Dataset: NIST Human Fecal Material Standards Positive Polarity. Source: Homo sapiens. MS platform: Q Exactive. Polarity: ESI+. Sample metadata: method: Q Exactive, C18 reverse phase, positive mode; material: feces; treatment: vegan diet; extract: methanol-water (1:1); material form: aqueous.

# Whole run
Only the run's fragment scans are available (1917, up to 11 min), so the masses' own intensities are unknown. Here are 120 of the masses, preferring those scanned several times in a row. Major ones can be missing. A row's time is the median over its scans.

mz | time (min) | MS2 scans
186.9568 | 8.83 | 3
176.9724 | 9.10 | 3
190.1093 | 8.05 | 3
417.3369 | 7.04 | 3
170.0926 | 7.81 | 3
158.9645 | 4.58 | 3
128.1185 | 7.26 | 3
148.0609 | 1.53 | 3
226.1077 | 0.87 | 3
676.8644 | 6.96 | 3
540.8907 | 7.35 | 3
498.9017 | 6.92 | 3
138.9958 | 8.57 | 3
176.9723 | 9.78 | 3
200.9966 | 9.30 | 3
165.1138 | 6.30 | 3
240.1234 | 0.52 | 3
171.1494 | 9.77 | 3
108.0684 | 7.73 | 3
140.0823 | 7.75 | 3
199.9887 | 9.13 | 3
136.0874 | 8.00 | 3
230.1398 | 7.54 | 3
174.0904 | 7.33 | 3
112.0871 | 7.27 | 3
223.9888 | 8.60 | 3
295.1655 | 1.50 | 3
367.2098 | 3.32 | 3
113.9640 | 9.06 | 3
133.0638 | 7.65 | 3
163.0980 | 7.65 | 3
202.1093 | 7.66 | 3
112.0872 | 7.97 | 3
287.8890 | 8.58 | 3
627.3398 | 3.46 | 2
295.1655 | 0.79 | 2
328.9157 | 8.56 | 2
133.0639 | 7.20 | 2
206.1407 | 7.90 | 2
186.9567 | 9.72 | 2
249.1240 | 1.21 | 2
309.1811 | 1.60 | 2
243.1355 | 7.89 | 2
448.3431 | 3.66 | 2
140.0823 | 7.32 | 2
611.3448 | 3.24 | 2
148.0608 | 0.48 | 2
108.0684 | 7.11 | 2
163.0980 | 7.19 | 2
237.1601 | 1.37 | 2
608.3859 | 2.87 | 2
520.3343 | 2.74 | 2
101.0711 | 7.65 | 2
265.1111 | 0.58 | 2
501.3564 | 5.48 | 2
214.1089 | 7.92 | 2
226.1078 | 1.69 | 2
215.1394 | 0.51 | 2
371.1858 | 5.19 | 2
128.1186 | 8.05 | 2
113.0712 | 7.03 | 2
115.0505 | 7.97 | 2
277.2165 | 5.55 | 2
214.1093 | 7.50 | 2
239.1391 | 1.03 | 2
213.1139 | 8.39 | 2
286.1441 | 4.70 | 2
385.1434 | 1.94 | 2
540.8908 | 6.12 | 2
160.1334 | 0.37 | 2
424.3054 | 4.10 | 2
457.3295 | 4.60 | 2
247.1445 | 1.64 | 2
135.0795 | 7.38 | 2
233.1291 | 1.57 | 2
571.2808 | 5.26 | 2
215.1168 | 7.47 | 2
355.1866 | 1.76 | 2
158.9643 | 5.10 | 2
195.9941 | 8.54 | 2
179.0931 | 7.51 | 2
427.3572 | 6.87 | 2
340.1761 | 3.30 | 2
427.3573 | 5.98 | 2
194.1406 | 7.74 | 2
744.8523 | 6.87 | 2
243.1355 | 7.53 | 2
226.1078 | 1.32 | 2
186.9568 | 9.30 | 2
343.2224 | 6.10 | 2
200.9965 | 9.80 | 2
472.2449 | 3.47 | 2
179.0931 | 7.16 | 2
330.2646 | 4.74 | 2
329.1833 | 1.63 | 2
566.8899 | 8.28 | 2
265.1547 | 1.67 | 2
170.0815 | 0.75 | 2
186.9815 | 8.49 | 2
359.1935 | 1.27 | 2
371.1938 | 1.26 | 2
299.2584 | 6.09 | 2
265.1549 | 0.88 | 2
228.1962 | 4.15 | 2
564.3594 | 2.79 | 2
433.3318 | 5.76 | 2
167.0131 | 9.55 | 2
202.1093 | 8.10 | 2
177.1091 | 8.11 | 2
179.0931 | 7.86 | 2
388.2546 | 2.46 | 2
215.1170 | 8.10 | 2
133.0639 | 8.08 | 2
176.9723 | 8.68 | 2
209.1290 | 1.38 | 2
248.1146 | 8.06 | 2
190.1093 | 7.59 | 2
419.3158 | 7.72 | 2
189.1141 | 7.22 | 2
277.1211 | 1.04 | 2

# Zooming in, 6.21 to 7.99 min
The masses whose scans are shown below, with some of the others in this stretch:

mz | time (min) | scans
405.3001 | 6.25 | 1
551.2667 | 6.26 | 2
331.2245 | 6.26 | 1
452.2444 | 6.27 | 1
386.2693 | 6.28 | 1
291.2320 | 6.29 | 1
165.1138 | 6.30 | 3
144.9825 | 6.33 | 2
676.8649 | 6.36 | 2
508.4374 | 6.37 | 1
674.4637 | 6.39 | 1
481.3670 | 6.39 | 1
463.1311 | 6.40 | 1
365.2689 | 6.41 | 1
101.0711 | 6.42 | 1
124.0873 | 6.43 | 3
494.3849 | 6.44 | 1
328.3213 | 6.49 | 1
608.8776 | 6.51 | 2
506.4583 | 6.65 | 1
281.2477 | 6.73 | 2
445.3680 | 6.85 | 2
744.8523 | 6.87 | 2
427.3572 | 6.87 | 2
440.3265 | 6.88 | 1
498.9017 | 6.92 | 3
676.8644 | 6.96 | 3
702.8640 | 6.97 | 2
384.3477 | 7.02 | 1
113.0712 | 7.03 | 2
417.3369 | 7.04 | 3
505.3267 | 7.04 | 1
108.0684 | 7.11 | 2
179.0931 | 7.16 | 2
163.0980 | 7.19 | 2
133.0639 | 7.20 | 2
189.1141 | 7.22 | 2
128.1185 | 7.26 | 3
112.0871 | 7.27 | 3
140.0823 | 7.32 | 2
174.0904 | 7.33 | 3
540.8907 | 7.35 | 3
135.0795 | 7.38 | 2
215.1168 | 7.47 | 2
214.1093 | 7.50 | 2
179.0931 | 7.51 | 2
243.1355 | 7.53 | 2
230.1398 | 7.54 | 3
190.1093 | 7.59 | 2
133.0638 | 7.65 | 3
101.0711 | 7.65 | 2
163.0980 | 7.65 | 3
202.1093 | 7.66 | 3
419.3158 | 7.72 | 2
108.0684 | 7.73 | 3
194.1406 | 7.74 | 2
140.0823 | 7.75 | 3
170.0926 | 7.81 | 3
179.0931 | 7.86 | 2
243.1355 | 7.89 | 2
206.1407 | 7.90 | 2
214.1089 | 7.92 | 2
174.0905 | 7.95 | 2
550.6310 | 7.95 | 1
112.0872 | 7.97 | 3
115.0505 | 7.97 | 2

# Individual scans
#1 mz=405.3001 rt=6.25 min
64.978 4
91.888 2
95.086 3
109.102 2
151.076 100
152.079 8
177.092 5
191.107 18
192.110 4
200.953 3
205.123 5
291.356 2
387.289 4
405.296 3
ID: Likely 11'-Carboxy-gamma-chromanol, Cc1c(O)cc2c(c1C)OC(C)(CCCC(C)CCCC(C)CCC(=O)O)CC2 or a close isomer (C25H40O4, [M+H]+). Confidence 0.70. Class: Prenol lipids.

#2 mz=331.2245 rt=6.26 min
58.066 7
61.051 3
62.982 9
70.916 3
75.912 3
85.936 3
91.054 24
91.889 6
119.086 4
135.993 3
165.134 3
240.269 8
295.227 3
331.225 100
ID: The ion is C19H32NaO3+. Another ion of the same compound would help confirm this.

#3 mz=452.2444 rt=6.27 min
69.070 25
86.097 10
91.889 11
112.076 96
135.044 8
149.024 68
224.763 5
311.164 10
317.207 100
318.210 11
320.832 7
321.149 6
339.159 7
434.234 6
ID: Fragments with one fitting formula: 112.076 C6H10NO+, 86.097 C5H12N+, 69.070 C5H9+.

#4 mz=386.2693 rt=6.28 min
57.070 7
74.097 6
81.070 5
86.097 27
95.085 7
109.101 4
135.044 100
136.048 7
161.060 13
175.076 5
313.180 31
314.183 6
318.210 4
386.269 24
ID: Tentatively CC(C)CNC(=O)C=CCCCCCCCCC=Cc1ccc2c(c1)OCO2 or a related isomer (C24H35NO3, [M+H]+). Confidence 0.54.

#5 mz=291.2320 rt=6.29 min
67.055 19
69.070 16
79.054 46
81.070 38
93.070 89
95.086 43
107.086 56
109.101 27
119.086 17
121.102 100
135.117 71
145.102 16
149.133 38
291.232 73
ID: The ion is C19H31O2+. Confidence 1.00. Class: Fatty Acyls.

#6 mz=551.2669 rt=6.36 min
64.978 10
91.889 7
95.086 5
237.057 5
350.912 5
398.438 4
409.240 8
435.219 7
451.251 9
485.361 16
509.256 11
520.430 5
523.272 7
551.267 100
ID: Precursor loses CO to 523.272, C2H2O to 509.256. Fragments with one fitting formula: 95.086 C7H11+.

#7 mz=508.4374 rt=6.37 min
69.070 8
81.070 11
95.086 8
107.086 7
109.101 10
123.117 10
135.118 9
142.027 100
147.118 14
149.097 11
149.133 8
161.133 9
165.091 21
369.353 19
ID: Fragments with one fitting formula: 149.097 C10H13O+, 147.118 C11H15+, 123.117 C9H15+, 109.101 C8H13+, 81.070 C6H9+.

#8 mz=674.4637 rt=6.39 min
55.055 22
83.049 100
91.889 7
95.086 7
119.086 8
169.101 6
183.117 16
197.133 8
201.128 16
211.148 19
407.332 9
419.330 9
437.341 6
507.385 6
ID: Likely formula C39H60O8 ([M+NH4]+, ion C39H64NO8+). Confidence 0.96.
Candidates for C39H60O8 [M+NH4]+, with the chance of each: 0.06 CC=CC(=O)OCC12C(O)CC3(C)C(=CCC4C5(C)CCC(O)C(C)(COC(=O)C(C)=CC)C5CCC43C)C1CC(C)(C)C(O)C2O; 0.05 CC=C(C)C(=O)OC1C(O)C(C)(C)CC2C3=CCC4C5(C)CCC(O)C(C)(C)C5CCC4(C)C3(C)CC(OC(C)=O)C21COC(C)=O; 0.05 CC=C(C)C(=O)OC1C(OC(C)=O)C2(CO)C(OC(C)=O)CC3(C)C(=CCC4C5(C)CCC(O)C(C)(C)C5CCC43C)C2CC1(C)C (in silico); 0.03 CC=C(C)C(=O)OC1C(OC(=O)C(C)=CC)C2(CO)C(CC1(C)C)C1=CCC3C4(C)CCC(O)C(C)C4CCC3(C)C1(C)C(O)C2O; 0.81 something else

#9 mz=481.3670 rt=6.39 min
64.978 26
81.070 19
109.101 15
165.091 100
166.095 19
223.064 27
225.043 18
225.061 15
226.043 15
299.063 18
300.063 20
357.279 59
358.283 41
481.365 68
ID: Reads as siloxane background ion. A better scan would help confirm this. Confidence 0.93.

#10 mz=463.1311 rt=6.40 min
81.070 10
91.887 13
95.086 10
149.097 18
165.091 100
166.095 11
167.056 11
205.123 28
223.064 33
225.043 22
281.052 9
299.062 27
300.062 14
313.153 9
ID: Reads as siloxane background ion. Confidence 0.91.

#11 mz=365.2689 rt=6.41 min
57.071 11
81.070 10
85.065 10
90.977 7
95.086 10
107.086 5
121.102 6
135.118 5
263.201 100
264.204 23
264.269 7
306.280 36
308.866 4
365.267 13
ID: Likely formula C22H36O4 ([M+H]+, ion C22H37O4+). Confidence 0.72.

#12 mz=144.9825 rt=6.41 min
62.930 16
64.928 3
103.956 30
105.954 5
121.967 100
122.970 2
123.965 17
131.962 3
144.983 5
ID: Reads as inorganic or metal-containing ion. Confidence 0.80.

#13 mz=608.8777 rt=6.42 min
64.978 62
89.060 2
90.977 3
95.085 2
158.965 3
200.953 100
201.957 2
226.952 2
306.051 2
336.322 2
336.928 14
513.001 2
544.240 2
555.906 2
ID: Reads as inorganic or metal-containing ion. Confidence 0.80.

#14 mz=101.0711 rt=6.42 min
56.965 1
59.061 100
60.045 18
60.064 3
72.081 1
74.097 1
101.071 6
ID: Likely formula C4H8N2O ([M+H]+, ion C4H9N2O+). Confidence 0.82. Class: Carboxylic acids and derivatives.
Candidates for C4H8N2O [M+H]+, with the chance of each: 0.20 N-(1-aminoethylidene)acetamide, CC(=O)N=C(C)N; 0.05 N-(methyliminomethyl)acetamide, CN=CNC(C)=O; 0.75 something else

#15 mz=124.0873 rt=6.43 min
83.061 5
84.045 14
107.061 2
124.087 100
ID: The ion is C6H10N3+.

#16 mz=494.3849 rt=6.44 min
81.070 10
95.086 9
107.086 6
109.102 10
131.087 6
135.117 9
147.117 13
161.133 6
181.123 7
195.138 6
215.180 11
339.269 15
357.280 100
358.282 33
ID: Likely formula C29H48O5 ([M+NH4]+, ion C29H52NO5+). Some main peaks are unassigned, so the spectrum may be mixed.

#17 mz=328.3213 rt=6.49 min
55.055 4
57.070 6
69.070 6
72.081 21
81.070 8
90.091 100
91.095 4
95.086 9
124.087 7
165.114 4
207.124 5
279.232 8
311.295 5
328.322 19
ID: Level 3: related to the [M+H]+ ion of Palmitoylethanolamide, CCCCCCCCCCCCCCCC(=O)NCCO, with +C2H4 (+28.0313 Da). 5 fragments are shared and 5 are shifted. So [M+H]+ of C20H41NO2. The formula is firmer than the structure.

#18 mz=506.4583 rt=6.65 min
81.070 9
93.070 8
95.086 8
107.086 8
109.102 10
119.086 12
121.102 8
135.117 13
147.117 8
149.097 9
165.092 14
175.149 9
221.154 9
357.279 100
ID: Ranked ion formulas (unconfirmed): C32H60NO3+, score 0.53. Fragments with one fitting formula: 165.092 C10H13O2+, 135.117 C10H15+, 119.086 C9H11+, 109.102 C8H13+, 81.070 C6H9+.

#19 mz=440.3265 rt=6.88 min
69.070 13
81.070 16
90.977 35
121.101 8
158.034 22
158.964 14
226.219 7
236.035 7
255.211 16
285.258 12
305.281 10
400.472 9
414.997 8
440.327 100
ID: Fragments with one fitting formula: 121.101 C9H13+, 81.070 C6H9+, 69.070 C5H9+.

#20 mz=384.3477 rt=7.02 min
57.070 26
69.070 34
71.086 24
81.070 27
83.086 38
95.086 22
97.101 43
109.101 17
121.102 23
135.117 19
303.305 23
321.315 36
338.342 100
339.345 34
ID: Likely formula C23H45NO3 ([M+H]+, ion C23H46NO3+). Confidence 0.92.
Candidates for C23H45NO3 [M+H]+, with the chance of each: 0.14 23-amino-23-oxotricosanoic acid, NC(=O)CCCCCCCCCCCCCCCCCCCCCC(=O)O; 0.86 something else

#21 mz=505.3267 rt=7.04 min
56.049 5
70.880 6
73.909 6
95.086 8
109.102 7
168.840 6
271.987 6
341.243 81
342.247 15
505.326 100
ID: Fragments with one fitting formula: 109.102 C8H13+, 95.086 C7H11+, 56.049 C3H6N+.

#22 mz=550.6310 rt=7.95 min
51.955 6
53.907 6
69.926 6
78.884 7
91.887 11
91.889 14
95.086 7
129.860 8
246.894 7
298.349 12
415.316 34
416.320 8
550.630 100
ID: Reads as inorganic or metal-containing ion. Confidence 0.65.

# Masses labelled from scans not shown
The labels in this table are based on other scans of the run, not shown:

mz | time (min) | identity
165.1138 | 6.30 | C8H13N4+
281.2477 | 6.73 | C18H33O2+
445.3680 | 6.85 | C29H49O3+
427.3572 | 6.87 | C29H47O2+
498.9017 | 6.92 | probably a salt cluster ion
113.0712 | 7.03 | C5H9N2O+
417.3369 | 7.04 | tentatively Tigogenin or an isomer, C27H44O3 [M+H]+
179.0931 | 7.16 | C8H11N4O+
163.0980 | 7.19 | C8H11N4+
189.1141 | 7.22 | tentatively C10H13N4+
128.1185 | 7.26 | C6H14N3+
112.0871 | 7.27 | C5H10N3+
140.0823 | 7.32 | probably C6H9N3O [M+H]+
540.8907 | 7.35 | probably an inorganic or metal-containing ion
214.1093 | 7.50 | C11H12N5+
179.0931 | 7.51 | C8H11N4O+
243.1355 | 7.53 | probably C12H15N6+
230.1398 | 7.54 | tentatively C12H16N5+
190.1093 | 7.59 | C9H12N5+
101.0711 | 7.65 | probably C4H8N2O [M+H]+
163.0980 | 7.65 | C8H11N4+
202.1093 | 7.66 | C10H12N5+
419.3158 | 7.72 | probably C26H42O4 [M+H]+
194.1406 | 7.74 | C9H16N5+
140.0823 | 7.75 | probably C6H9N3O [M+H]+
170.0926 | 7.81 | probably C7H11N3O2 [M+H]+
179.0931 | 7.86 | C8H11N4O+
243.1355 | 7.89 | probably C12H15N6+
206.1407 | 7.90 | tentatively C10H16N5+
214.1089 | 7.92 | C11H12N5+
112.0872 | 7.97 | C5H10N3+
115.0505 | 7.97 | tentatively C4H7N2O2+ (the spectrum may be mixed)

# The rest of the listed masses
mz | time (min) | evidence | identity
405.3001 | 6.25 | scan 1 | likely 11'-Carboxy-gamma-chromanol or an isomer, C25H40O4 [M+H]+
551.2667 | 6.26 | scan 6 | unassigned
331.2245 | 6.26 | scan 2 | probably C19H32NaO3+
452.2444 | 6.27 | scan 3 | unassigned
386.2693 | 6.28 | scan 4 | tentatively CC(C)CNC(=O)C=CCCCCCCCCC=Cc1ccc2c(c1)OCO2 or an isomer, C24H35NO3 [M+H]+
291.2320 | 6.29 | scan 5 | C19H31O2+
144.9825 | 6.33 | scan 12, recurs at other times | probably an inorganic or metal-containing ion (perhaps background, or a peak's tail)
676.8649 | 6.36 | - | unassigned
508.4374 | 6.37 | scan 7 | unassigned
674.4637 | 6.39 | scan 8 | probably C39H60O8 [M+NH4]+
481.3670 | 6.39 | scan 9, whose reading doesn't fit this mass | unassigned
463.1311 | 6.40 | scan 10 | probably a siloxane background ion
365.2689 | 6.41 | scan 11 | probably C22H36O4 [M+H]+
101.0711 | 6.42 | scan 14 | probably C4H8N2O [M+H]+
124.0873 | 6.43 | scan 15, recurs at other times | probably C6H10N3+ (perhaps background, or a peak's tail)
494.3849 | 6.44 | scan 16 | probably C29H48O5 [M+NH4]+ (the spectrum may be mixed)
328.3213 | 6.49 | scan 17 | probably C20H41NO2 [M+H]+
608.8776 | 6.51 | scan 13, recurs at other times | probably an inorganic or metal-containing ion (perhaps background, or a peak's tail)
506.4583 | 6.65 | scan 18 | unassigned
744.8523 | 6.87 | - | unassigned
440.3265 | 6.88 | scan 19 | unassigned
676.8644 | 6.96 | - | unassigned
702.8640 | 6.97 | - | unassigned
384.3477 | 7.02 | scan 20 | probably C23H45NO3 [M+H]+
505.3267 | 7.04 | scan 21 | unassigned
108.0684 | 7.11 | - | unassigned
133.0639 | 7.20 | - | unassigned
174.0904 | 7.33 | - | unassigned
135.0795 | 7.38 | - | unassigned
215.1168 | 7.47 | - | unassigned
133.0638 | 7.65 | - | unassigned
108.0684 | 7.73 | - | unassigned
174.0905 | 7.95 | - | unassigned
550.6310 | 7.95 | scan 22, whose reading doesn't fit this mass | unassigned